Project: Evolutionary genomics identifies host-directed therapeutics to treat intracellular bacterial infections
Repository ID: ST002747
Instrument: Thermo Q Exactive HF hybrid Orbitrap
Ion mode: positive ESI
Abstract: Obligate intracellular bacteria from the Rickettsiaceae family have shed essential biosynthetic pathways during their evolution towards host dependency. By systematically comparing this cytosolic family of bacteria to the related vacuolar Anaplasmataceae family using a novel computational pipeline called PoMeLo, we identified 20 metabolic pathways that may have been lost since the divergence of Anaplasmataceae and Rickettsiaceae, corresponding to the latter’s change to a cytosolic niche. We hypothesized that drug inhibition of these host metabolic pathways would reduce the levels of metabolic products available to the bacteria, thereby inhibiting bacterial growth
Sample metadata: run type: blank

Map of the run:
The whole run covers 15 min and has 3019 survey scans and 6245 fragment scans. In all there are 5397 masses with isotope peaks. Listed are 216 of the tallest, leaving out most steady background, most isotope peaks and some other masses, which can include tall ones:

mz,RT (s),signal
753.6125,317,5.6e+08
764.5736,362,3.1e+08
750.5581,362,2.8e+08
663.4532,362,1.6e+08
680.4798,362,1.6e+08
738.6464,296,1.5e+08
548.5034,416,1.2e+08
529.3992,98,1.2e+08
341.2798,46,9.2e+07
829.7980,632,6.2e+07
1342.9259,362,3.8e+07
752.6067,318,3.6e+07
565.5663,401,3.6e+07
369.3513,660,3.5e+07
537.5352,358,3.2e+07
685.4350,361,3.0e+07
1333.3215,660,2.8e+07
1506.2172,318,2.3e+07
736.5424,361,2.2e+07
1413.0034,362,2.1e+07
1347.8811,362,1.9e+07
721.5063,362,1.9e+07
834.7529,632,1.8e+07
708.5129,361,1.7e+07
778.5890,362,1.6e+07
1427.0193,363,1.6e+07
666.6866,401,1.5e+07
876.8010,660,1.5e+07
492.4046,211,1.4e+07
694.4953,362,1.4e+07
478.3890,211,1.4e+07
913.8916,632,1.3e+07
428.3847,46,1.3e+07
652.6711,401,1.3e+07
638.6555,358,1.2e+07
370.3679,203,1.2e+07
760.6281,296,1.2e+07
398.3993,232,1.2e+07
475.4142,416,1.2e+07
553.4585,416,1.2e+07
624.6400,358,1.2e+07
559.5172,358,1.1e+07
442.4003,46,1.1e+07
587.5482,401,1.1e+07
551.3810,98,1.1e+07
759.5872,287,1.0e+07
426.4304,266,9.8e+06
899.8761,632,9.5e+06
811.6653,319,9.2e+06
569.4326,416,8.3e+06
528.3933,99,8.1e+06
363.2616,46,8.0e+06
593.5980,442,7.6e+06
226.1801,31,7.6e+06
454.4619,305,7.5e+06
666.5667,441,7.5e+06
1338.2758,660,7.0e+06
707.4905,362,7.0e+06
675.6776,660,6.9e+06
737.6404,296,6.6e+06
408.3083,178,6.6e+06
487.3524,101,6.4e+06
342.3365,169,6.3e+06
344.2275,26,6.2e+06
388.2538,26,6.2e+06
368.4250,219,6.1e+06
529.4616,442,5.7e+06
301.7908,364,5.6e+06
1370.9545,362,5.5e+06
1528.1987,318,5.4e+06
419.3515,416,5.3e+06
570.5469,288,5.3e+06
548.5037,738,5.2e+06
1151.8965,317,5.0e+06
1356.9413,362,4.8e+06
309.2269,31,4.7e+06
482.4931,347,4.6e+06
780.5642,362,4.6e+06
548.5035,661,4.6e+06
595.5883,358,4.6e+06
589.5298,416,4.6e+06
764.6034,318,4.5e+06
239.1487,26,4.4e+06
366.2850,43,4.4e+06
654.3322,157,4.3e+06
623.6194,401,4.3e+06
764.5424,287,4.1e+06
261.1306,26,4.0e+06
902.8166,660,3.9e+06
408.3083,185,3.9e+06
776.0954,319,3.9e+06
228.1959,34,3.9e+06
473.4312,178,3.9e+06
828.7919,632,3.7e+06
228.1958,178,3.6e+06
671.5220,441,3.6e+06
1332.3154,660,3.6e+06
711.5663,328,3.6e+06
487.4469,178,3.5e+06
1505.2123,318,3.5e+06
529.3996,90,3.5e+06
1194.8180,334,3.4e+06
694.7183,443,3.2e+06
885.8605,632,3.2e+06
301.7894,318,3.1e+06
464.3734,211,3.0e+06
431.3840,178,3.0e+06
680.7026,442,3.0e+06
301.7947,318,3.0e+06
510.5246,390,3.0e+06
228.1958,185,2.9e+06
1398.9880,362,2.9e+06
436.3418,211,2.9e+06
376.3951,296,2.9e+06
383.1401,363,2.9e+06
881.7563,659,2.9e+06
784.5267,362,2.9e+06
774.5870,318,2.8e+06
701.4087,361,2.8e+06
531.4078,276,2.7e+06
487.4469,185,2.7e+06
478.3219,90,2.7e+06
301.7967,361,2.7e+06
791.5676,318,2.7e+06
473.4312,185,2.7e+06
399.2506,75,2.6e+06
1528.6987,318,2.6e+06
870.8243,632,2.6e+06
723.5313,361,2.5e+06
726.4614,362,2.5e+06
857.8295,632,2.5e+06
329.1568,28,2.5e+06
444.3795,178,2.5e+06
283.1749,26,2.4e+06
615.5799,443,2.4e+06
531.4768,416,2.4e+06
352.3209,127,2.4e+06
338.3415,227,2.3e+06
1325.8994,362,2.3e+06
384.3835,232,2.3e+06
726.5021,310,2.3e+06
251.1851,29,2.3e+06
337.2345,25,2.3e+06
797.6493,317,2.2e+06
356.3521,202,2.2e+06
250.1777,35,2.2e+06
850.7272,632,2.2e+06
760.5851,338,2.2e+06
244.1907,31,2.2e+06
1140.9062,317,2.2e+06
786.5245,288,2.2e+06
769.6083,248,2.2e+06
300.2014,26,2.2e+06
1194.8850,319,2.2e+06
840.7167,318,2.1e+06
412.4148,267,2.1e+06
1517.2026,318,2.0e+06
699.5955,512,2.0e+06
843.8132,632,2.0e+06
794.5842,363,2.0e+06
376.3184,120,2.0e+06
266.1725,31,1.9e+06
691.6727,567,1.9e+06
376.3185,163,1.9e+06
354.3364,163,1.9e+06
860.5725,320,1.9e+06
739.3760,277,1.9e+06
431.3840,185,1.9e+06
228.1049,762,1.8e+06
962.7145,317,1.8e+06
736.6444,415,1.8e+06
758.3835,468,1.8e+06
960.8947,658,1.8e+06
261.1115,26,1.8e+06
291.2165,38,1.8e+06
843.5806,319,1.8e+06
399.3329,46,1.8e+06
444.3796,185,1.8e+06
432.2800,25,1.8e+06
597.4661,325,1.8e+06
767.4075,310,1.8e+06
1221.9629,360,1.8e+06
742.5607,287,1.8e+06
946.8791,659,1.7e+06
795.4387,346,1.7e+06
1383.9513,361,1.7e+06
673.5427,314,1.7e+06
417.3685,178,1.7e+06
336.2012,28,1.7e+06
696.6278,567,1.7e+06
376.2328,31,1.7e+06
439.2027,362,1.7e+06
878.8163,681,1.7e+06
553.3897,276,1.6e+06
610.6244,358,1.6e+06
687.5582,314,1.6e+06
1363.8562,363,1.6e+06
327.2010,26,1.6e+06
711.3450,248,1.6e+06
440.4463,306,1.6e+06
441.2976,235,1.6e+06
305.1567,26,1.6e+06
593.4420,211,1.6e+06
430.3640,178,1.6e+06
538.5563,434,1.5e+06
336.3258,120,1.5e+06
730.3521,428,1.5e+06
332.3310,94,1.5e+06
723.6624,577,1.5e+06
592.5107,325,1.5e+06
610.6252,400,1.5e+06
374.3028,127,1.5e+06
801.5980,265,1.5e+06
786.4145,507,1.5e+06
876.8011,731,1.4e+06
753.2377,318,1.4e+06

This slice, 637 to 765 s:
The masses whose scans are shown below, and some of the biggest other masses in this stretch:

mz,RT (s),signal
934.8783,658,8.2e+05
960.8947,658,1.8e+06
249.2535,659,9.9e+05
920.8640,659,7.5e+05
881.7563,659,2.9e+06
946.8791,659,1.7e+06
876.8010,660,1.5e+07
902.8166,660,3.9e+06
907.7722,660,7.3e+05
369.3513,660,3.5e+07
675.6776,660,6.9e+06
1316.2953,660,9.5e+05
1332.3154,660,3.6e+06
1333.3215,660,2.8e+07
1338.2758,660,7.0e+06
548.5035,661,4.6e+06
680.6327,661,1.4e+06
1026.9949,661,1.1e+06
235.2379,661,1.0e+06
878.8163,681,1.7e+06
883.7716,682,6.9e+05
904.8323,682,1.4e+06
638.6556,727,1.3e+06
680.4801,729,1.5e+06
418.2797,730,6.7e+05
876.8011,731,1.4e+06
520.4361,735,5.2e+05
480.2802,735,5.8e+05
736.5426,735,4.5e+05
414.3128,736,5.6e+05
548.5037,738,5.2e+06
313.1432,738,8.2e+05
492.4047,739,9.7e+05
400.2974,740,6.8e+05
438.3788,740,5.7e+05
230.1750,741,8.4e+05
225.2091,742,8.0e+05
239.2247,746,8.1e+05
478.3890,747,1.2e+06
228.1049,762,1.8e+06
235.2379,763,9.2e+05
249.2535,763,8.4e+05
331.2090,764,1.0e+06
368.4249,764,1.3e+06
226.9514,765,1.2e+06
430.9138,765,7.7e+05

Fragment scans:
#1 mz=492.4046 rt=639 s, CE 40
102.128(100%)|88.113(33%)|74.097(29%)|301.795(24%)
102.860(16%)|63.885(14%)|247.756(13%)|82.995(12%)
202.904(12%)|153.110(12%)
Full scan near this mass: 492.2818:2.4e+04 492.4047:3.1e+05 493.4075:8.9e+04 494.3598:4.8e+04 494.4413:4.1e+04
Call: Best ion formula, uncertain: C30H54NO4+. This scan alone may not settle the call.

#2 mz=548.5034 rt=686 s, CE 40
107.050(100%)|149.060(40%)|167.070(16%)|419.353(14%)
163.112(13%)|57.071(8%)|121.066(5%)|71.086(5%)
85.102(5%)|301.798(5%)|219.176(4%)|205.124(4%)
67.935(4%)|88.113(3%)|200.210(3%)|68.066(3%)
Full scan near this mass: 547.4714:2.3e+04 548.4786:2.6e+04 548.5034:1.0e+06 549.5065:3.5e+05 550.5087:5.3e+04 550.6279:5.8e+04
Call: Likely Irganox 1076, CCCCCCCCCCCCCCCCCCOC(=O)CCc1cc(C(C)(C)C)c(O)c(C(C)(C)C)c1 or a close isomer (C35H62O3, [M+NH4]+). Likely class: Fatty Acyls.
Peak assignments:
- m/z 219.176 C15H23O+
- m/z 205.124 C13H17O2+
- m/z 167.070 C9H11O3+
- m/z 163.112 C11H15O+
- m/z 149.060 C9H9O2+
- m/z 121.066 C8H9O+
- m/z 107.050 C7H7O+
- m/z 85.102 C6H13+
- m/z 71.086 C5H11+
- m/z 57.071 C4H9+

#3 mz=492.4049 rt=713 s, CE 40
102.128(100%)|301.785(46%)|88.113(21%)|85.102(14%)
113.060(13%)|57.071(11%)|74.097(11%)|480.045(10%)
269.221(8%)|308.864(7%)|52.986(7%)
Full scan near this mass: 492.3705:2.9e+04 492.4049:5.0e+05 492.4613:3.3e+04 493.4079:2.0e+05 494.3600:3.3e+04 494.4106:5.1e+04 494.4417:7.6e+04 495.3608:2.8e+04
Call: Best ion formula, uncertain: C30H54NO4+.
Peak assignments:
- m/z 113.060 C6H9O2+
- m/z 85.102 C6H13+
- m/z 57.071 C4H9+

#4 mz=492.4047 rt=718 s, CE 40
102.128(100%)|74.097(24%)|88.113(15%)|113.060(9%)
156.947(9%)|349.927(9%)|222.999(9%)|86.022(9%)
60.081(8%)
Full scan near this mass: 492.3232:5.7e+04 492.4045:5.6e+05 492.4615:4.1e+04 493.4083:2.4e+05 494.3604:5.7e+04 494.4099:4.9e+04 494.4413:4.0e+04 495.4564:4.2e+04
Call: Best ion formula, uncertain: C30H54NO4+.
Peak assignments:
- m/z 113.060 C6H9O2+

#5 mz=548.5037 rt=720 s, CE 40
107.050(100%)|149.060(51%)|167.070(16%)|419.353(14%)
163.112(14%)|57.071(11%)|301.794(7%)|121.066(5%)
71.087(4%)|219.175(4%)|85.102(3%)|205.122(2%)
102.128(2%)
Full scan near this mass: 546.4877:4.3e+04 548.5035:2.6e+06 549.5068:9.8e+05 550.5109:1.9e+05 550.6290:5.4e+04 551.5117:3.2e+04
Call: Likely Irganox 1076, CCCCCCCCCCCCCCCCCCOC(=O)CCc1cc(C(C)(C)C)c(O)c(C(C)(C)C)c1 or a close isomer (C35H62O3, [M+NH4]+). Likely class: Fatty Acyls.
Peak assignments:
- m/z 167.070 C9H11O3+
- m/z 163.112 C11H15O+
- m/z 149.060 C9H9O2+
- m/z 121.066 C8H9O+
- m/z 107.050 C7H7O+
- m/z 57.071 C4H9+

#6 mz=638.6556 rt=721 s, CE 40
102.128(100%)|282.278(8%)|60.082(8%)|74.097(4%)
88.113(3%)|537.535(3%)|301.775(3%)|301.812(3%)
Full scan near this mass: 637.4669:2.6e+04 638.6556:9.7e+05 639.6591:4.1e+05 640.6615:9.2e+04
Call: Ranked ion formulas (unconfirmed): C40H84N3O2+, score 0.57. Under C40H84N3O2+: assigned ions: 102.128 C6H16N+, 74.097 C4H12N+, 60.082 C3H10N+. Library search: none.

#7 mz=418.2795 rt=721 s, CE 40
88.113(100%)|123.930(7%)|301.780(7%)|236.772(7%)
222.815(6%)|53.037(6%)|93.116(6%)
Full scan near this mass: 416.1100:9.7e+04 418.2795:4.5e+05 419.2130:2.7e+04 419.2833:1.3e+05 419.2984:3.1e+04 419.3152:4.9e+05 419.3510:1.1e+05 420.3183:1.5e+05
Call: Small ions: 88.113 C5H14N+. Ranked ion formulas (unconfirmed): C21H40NO7+, score 0.19. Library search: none.

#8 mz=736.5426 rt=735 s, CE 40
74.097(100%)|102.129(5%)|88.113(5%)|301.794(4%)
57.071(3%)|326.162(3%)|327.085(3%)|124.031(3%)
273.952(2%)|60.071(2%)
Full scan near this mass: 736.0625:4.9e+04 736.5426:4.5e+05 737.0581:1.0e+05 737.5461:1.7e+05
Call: Small ions: 88.113 C5H14N+, 74.097 C4H12N+. No confident formula. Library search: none.

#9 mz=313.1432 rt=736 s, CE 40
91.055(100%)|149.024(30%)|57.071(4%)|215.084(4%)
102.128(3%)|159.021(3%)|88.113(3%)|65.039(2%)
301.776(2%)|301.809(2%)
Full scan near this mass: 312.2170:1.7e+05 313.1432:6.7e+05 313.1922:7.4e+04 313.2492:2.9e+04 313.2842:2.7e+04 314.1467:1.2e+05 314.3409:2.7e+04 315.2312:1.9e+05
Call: Likely Benzyl butyl phthalate, CCCCOC(=O)c1ccccc1C(=O)OCc1ccccc1 or a close isomer (C19H20O4, [M+H]+). Likely class: Benzene and substituted derivatives.
Peak assignments:
- m/z 149.024 C8H5O3+ (loss of C11H16O)
- m/z 91.055 C7H7+

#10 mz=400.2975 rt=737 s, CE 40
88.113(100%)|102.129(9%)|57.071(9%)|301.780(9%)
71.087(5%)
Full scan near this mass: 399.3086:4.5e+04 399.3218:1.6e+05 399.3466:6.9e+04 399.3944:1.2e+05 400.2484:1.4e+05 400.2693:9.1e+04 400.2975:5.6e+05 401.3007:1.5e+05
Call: Small ions: 102.129 C6H16N+, 88.113 C5H14N+, 57.071 C4H9+. Ranked ion formulas (unconfirmed): C22H43NO3P+, score 0.17. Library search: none.

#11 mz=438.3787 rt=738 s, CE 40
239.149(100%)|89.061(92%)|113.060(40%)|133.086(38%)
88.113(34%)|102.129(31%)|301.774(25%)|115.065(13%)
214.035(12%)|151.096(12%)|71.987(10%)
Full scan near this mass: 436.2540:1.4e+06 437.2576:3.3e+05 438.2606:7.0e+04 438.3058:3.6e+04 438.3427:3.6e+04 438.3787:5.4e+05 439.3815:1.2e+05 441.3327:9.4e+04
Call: Best ion formula, uncertain: C23H52NO6+. Likely class: Organooxygen compounds.
Peak assignments:
- m/z 239.149 C10H23O6+ (loss of C13H29N)
- m/z 151.096 C6H15O4+
- m/z 113.060 C6H9O2+

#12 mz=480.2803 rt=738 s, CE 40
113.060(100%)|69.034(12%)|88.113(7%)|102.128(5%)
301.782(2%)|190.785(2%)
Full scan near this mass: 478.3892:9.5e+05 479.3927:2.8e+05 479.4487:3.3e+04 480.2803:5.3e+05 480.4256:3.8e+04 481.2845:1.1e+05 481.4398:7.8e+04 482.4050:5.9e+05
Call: Tentatively C=C(C)C(=O)OCCOCCOCCOCCOCCOCCOCCOC(=O)C(=C)C (C22H38O10, [M+NH4]+). Likely class: Carboxylic acids and derivatives.
Structure candidates for C22H38O10 [M+NH4]+, most likely first:
- 55% C=C(C)C(=O)OCCOCCOCCOCCOCCOCCOCCOC(=O)C(=C)C
- 45% other
Peak assignments:
- m/z 113.060 C6H9O2+
- m/z 69.034 C4H5O+

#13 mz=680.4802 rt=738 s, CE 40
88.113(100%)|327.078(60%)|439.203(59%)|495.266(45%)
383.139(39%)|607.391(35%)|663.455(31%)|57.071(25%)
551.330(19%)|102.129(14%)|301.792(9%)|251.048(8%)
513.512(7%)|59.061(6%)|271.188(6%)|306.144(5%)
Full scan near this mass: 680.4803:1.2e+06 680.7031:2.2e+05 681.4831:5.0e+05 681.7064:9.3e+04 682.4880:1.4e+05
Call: Ion formula C42H67NO4P+; adduct and structure open. Another ion of the same compound would help confirm this.

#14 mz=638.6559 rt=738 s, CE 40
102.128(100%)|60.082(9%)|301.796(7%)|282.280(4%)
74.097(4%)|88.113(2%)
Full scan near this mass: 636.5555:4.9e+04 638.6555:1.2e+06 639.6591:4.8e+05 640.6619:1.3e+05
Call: Ranked ion formulas (unconfirmed): C40H84N3O2+, score 0.52. Under C40H84N3O2+: fragments: 102.128 C6H16N+, 60.082 C3H10N+. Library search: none.

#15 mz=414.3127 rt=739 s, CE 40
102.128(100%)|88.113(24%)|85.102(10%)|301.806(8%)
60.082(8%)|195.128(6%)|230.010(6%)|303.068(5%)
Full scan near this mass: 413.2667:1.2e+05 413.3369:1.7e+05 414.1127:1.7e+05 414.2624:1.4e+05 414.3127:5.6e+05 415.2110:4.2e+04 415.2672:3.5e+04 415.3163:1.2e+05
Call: Small ions: 102.128 C6H16N+, 88.113 C5H14N+, 85.102 C6H13+, 60.082 C3H10N+. Ranked ion formulas (unconfirmed): C25H40N3O2+, score 0.09. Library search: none.

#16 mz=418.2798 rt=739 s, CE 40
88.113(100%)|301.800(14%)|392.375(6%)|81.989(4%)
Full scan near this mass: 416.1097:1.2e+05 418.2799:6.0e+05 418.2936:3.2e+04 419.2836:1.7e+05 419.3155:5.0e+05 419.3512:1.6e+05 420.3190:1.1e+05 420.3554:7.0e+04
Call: Best ion formula, uncertain: C21H40NO7+. This scan alone may not settle the call.
Peak assignments:
- m/z 88.113 C5H14N+

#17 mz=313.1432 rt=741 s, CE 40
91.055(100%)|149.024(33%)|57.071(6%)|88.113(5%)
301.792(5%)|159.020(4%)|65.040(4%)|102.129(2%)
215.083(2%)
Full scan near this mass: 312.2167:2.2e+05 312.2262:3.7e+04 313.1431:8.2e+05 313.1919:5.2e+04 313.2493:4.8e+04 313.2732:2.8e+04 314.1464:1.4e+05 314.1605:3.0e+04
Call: Likely Benzyl butyl phthalate, CCCCOC(=O)c1ccccc1C(=O)OCc1ccccc1 or a close isomer (C19H20O4, [M+H]+). Likely class: Benzene and substituted derivatives.
Peak assignments:
- m/z 149.024 C8H5O3+ (loss of C11H16O)
- m/z 91.055 C7H7+
- m/z 57.071 C4H9+

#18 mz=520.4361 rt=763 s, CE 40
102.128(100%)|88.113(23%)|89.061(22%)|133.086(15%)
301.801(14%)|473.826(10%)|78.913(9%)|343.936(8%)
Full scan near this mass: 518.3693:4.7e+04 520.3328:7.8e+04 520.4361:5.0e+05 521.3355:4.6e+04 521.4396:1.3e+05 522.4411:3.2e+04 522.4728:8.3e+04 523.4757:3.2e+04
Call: Small ions: 102.128 C6H16N+, 89.061 C4H9O2+, 88.113 C5H14N+. No confident formula. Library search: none.

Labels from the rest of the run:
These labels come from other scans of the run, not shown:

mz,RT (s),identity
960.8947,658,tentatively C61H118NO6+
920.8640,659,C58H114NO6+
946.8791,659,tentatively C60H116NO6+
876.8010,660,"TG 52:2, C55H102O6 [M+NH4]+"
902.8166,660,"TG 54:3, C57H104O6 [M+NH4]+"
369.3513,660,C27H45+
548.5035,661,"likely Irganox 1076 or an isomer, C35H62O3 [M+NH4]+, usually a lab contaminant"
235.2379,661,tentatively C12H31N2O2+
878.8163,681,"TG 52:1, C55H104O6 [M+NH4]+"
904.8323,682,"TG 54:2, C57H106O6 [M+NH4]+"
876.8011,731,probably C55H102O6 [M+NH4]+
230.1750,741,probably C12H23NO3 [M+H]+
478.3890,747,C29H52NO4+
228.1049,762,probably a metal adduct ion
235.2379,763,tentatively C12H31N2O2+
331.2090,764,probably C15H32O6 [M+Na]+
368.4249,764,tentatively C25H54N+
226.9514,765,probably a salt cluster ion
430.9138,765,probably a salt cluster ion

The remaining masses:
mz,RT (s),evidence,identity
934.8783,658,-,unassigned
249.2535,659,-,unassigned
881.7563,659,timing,probably [M+Na]+ of the molecule that gives 876.8010 (TG 52:2)
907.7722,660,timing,probably [M+Na]+ of the molecule that gives 902.8166 (TG 54:3)
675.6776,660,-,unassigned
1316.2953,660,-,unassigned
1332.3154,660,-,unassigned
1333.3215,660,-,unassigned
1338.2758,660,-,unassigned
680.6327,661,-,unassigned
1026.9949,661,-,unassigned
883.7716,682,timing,probably [M+Na]+ of the molecule that gives 878.8163 (TG 52:1)
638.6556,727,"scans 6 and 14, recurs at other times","unassigned (perhaps background, or a peak's tail)"
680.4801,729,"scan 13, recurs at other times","probably C42H67NO4P+ (perhaps background, or a peak's tail)"
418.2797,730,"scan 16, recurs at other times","tentatively C21H40NO7+ (perhaps background, or a peak's tail)"
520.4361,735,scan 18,unassigned
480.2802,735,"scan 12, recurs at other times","tentatively C=C(C)C(=O)OCCOCCOCCOCCOCCOCCOCCOC(=O)C(=C)C, C22H38O10 [M+NH4]+, usually a lab contaminant (perhaps background, or a peak's tail)"
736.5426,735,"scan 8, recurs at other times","unassigned (perhaps background, or a peak's tail)"
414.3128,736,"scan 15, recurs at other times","unassigned (perhaps background, or a peak's tail)"
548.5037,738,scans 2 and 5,"likely Irganox 1076 or an isomer, C35H62O3 [M+NH4]+, usually a lab contaminant"
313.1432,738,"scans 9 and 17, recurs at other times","likely Benzyl butyl phthalate or an isomer, C19H20O4 [M+H]+, usually a lab contaminant (perhaps background, or a peak's tail)"
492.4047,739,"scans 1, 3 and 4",tentatively C30H54NO4+
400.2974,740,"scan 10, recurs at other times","unassigned (perhaps background, or a peak's tail)"
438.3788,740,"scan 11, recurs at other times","tentatively C23H52NO6+ (perhaps background, or a peak's tail)"
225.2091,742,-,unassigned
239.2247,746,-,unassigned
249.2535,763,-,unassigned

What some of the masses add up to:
- At 660 s, 2 masses probably come from one molecule, TG 52:2 (C55H102O6): 876.8010 [M+NH4]+ and 881.7563 [M+Na]+.
- At 660 s, 2 masses probably come from one molecule, TG 54:3 (C57H104O6): 902.8166 [M+NH4]+ and 907.7722 [M+Na]+.
- At 681 s, 2 masses probably come from one molecule, TG 52:1 (C55H104O6): 878.8163 [M+NH4]+ and 883.7716 [M+Na]+.